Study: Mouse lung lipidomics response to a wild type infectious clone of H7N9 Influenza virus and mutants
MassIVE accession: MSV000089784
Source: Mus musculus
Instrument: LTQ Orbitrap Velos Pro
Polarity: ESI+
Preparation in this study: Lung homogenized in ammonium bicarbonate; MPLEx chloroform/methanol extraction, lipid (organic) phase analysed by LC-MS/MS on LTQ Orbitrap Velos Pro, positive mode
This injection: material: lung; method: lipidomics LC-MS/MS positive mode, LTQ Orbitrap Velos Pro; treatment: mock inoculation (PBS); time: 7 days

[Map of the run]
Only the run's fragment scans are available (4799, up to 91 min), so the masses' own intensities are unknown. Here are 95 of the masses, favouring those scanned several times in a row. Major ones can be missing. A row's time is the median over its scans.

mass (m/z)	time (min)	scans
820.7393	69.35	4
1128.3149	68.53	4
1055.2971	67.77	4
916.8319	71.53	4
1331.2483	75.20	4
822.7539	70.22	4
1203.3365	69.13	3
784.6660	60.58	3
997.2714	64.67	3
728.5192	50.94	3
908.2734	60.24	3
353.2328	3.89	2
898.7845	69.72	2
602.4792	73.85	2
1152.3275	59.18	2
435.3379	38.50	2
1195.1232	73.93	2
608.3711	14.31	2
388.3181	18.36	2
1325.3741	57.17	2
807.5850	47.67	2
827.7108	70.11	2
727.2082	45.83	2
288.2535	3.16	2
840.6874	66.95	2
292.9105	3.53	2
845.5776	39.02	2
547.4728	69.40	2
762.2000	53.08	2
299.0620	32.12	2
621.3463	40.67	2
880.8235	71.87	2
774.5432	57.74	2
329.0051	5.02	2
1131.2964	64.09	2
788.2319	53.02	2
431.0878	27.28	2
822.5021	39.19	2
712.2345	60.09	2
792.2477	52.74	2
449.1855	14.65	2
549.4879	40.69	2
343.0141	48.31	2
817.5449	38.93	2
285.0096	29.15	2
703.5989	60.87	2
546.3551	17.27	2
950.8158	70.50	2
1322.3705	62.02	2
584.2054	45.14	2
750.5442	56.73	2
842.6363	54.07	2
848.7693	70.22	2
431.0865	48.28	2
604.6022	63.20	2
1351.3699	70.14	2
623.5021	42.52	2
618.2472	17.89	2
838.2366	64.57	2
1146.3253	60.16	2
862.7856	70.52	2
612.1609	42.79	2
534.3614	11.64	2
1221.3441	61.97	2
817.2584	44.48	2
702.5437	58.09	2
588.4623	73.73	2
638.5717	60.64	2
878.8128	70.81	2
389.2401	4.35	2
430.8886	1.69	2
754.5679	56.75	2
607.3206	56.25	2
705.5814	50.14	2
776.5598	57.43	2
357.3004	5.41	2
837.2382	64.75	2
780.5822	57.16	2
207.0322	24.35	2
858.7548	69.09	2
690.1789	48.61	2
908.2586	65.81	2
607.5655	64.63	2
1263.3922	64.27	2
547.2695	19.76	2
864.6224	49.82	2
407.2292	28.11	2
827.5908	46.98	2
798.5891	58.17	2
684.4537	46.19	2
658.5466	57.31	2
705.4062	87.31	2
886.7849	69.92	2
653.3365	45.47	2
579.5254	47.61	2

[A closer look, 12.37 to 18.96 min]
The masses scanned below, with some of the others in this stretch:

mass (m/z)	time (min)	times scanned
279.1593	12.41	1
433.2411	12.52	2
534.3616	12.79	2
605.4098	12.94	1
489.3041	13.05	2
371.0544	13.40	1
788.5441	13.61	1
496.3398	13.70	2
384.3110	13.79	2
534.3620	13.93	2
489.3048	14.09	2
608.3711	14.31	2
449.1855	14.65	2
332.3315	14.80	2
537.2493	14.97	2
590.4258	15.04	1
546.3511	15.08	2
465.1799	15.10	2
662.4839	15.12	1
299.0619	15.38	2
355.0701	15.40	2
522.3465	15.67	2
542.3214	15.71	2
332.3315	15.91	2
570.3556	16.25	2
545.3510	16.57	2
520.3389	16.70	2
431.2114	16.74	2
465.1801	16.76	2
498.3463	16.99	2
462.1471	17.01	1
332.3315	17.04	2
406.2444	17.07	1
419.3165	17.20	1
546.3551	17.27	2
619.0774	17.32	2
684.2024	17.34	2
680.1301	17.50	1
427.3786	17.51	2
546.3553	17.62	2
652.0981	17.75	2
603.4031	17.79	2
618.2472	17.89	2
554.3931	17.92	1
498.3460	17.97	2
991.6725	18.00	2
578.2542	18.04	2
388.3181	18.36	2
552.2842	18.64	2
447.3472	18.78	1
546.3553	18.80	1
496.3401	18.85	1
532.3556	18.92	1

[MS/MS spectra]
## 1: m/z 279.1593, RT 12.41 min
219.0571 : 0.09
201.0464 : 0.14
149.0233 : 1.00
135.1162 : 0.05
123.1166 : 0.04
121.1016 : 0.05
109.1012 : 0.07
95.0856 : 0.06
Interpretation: Peaks explained: 149.0233 C8H5O3+, 121.1016 C9H13+, 109.1012 C8H13+, 95.0856 C7H11+. Ion C16H23O4+, likely [M+H]+ of C16H22O4; structure open. Estimated probability 0.94. Class: Benzene and substituted derivatives.
Ranked candidates for C16H22O4 [M+H]+:
  Dibutyl phthalate, CCCCOC(=O)c1ccccc1C(=O)OCCCC 0.28
  Octyl hydrogen phthalate, CCCCCCCCOC(=O)c1ccccc1C(=O)O 0.07
  Diisobutyl phthalate, CC(C)COC(=O)c1ccccc1C(=O)OCC(C)C 0.06
  MEHP, CCCCC(CC)COC(=O)c1ccccc1C(=O)O 0.04
  something else 0.55

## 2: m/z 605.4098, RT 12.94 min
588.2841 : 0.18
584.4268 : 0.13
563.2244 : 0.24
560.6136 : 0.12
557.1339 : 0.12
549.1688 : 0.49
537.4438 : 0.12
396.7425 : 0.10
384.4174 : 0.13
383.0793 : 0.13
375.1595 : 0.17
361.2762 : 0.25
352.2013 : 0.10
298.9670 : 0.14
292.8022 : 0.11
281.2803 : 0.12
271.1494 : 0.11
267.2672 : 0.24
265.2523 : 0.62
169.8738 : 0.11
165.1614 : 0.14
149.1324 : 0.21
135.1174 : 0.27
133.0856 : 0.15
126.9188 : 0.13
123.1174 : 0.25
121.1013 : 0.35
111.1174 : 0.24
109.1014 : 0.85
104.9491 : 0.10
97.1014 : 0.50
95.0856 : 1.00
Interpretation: Fragments with one fitting formula: 135.1174 C10H15+, 121.1013 C9H13+, 109.1014 C8H13+, 97.1014 C7H13+, 95.0856 C7H11+.

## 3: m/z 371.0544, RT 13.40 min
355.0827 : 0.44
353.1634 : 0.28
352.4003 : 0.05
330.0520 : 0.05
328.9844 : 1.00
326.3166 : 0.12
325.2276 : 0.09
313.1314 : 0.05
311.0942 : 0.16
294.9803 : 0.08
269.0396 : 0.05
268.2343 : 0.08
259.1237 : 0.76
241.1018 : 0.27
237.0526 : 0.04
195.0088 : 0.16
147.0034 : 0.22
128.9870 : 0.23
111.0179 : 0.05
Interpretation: Reads as metal adduct ion. This scan alone may not settle the call. Estimated probability 0.76.

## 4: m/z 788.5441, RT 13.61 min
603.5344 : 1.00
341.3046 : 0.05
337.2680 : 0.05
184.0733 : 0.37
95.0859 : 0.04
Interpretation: Fragments: 603.5344 C39H71O4+, 341.3046 C21H41O3+. PS 36:2, C42H78NO10P, [M+H]+; phosphatidylserine by its class-specific fragments.

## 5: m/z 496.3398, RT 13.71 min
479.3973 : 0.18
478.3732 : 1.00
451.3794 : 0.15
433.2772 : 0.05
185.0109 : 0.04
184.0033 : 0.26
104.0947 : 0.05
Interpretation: Best ion formula, uncertain: C24H51NO7P+. Some main peaks are unassigned, so the spectrum may be mixed.

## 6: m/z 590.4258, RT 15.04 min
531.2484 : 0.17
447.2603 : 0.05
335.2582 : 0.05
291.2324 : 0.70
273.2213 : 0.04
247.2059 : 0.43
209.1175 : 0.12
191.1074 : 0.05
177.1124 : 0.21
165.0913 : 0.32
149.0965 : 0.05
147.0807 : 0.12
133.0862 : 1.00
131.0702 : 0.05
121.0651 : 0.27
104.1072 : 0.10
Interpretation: Fragments: 291.2324 C19H31O2+, 247.2059 C17H27O+. [M+NH4]+ of C31H56O9; a weak lead is CCCCCCCCCc1ccc(OCCOCCOCCOCCOCCOCCOCCOCCO)cc1 or something close to it. Estimated probability 0.52. Class: Phenol ethers.
Ranked candidates for C31H56O9 [M+NH4]+:
  CCCCCCCCCc1ccc(OCCOCCOCCOCCOCCOCCOCCOCCO)cc1 0.23
  CCCCCCC(C)(C)c1ccc(OCCOCCOCCOCCOCCOCCOCCOCCO)cc1 0.08
  CCCCC(CCCC)c1ccc(OCCOCCOCCOCCOCCOCCOCCOCCO)cc1 0.04
  CCC(C)CCC(CC)c1ccc(OCCOCCOCCOCCOCCOCCOCCOCCO)cc1 0.04
  something else 0.61

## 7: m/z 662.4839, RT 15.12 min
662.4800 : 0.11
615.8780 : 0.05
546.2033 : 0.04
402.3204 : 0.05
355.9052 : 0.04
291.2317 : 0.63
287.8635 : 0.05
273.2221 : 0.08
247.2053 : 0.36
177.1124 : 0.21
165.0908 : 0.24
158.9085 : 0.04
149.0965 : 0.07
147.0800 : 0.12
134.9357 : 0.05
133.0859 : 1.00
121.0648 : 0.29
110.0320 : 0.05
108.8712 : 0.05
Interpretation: Assigned product ions: 291.2317 C19H31O2+, 247.2053 C17H27O+. Ion C35H68NO10+, likely [M+NH4]+ of C35H64O10; structure open. Estimated probability 0.84.
Ranked candidates for C35H64O10 [M+NH4]+:
  CCCCCCCCCc1ccc(OCCOCCOCCOCCOCCOCCOCCOCCOCCOCC)cc1 0.18
  CCCCCCCCCCCc1ccc(OCCOCCOCCOCCOCCOCCOCCOCCOCCO)cc1 (in silico) 0.04
  something else 0.78

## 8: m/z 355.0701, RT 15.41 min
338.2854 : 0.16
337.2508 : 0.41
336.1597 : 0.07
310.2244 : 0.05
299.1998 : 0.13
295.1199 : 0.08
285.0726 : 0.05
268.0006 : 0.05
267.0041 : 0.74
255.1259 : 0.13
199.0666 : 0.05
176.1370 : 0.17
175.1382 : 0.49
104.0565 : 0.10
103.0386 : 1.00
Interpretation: Reads as siloxane background ion. This scan alone may not settle the call. Estimated probability 0.93.

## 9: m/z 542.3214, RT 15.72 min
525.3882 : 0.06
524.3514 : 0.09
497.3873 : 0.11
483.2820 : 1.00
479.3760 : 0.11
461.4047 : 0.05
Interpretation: Ion formula C26H50NNaO7P+; adduct and structure open. This scan alone may not settle the call.

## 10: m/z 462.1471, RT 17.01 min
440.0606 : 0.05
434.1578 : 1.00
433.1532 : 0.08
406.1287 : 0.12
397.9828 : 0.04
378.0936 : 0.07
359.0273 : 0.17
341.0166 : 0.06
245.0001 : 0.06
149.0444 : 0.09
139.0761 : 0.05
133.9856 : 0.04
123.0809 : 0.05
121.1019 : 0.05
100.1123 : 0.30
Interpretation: Fragments with one fitting formula: 139.0761 C8H11O2+, 100.1123 C6H14N+.

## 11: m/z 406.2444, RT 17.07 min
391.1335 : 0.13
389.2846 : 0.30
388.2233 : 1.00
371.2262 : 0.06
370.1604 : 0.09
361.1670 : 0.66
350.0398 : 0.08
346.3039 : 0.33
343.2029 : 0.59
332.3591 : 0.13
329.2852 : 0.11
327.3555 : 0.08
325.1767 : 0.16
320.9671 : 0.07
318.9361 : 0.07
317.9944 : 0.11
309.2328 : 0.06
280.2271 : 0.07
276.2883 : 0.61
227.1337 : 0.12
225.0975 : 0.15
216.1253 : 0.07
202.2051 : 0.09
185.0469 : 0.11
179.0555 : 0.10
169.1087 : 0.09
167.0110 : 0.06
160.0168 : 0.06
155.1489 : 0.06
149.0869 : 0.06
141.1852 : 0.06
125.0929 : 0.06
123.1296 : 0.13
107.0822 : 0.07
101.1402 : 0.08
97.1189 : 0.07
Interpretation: Fragments with one fitting formula: 169.1087 C7H13N4O+, 107.0822 C3H11N2O2+.

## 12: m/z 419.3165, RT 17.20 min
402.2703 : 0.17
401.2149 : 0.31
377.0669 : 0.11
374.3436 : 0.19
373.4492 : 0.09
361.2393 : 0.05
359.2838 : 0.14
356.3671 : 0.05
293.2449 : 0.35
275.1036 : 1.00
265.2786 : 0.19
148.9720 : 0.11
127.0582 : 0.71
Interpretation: Best ion formula, uncertain: C26H43O4+. This scan alone may not settle the call. Some main peaks are unassigned, so the spectrum may be mixed.

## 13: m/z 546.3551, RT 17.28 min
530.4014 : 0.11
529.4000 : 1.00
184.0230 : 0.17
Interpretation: Ion formula C28H53NO7P+; adduct and structure open. This scan alone may not settle the call. Some main peaks are unassigned, so the spectrum may be mixed.

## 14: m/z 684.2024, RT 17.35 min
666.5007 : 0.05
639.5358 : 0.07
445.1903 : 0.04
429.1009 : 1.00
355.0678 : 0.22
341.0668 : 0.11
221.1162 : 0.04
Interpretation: Reads as siloxane background ion. This scan alone may not settle the call. Estimated probability 0.93.

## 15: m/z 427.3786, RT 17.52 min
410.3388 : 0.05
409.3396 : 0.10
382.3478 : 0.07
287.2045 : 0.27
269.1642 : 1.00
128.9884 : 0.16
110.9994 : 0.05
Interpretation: Ion formula C26H51O4+; adduct and structure open. This scan alone may not settle the call. Some main peaks are unassigned, so the spectrum may be mixed.

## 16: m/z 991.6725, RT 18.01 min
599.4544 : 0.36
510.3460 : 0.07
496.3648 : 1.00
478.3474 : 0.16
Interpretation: Ion formula C48H101N2O14P2+; adduct and structure open. This scan alone may not settle the call. Estimated probability 0.97.

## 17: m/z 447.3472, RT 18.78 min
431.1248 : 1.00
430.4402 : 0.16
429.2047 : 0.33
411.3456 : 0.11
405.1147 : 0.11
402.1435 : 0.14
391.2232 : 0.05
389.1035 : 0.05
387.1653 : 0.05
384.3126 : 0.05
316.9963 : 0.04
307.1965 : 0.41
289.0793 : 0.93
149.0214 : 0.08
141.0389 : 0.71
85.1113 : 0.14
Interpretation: Best ion formula, uncertain: C28H47O4+. This scan alone may not settle the call. Some main peaks are unassigned, so the spectrum may be mixed.

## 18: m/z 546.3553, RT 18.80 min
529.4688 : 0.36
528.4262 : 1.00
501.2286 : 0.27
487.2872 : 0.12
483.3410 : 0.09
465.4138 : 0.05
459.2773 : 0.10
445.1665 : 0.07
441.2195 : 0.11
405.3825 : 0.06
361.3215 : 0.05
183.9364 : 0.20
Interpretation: Ion formula C28H53NO7P+; adduct and structure open. This scan alone may not settle the call. Some main peaks are unassigned, so the spectrum may be mixed.

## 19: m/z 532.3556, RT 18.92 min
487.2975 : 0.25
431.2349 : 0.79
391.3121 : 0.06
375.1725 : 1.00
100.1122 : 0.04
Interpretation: Losses from the precursor: C2H7N to 487.2975. Formula candidates: C31H51NO4P+ 0.21.

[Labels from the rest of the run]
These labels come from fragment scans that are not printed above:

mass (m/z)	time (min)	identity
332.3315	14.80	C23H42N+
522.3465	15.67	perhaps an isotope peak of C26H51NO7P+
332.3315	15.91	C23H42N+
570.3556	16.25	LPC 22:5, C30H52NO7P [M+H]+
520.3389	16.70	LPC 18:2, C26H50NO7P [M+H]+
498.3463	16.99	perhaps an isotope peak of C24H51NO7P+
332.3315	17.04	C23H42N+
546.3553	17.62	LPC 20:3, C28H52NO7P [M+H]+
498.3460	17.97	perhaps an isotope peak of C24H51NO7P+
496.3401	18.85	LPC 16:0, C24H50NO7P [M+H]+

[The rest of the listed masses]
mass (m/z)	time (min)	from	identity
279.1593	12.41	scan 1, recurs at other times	probably C16H22O4 [M+H]+ (perhaps background, or a peak's tail)
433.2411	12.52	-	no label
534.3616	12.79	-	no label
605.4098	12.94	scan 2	no label
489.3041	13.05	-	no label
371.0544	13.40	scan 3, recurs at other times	probably a metal adduct ion (perhaps background, or a peak's tail)
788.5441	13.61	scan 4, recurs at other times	PS 36:2, C42H78NO10P [M+H]+ (perhaps background, or a peak's tail)
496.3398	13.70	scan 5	tentatively C24H51NO7P+ (the spectrum may be mixed)
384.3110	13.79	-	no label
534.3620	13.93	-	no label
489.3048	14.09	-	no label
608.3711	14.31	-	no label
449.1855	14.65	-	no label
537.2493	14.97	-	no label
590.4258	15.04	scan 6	tentatively CCCCCCCCCc1ccc(OCCOCCOCCOCCOCCOCCOCCOCCO)cc1 or an isomer, C31H56O9 [M+NH4]+, usually a lab contaminant
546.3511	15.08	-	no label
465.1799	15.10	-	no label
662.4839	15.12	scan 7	probably C35H64O10 [M+NH4]+
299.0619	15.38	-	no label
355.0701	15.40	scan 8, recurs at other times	probably a siloxane background ion (perhaps background, or a peak's tail)
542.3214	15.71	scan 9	probably C26H50NNaO7P+
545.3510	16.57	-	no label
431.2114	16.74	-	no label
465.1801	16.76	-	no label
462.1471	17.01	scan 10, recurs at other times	no label (perhaps background, or a peak's tail)
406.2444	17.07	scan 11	no label
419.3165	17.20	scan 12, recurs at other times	tentatively C26H43O4+ (the spectrum may be mixed) (perhaps background, or a peak's tail)
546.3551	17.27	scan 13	probably C28H53NO7P+ (the spectrum may be mixed)
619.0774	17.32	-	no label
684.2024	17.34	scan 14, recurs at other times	probably a siloxane background ion (perhaps background, or a peak's tail)
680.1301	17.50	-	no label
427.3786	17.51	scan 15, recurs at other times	probably C26H51O4+ (the spectrum may be mixed) (perhaps background, or a peak's tail)
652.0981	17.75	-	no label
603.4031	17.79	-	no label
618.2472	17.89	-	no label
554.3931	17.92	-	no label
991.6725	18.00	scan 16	probably C48H101N2O14P2+
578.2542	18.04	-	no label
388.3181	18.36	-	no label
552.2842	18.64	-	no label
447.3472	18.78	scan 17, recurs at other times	tentatively C28H47O4+ (the spectrum may be mixed) (perhaps background, or a peak's tail)
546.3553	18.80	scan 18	probably C28H53NO7P+ (the spectrum may be mixed)
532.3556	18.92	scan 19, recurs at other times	no label (perhaps background, or a peak's tail)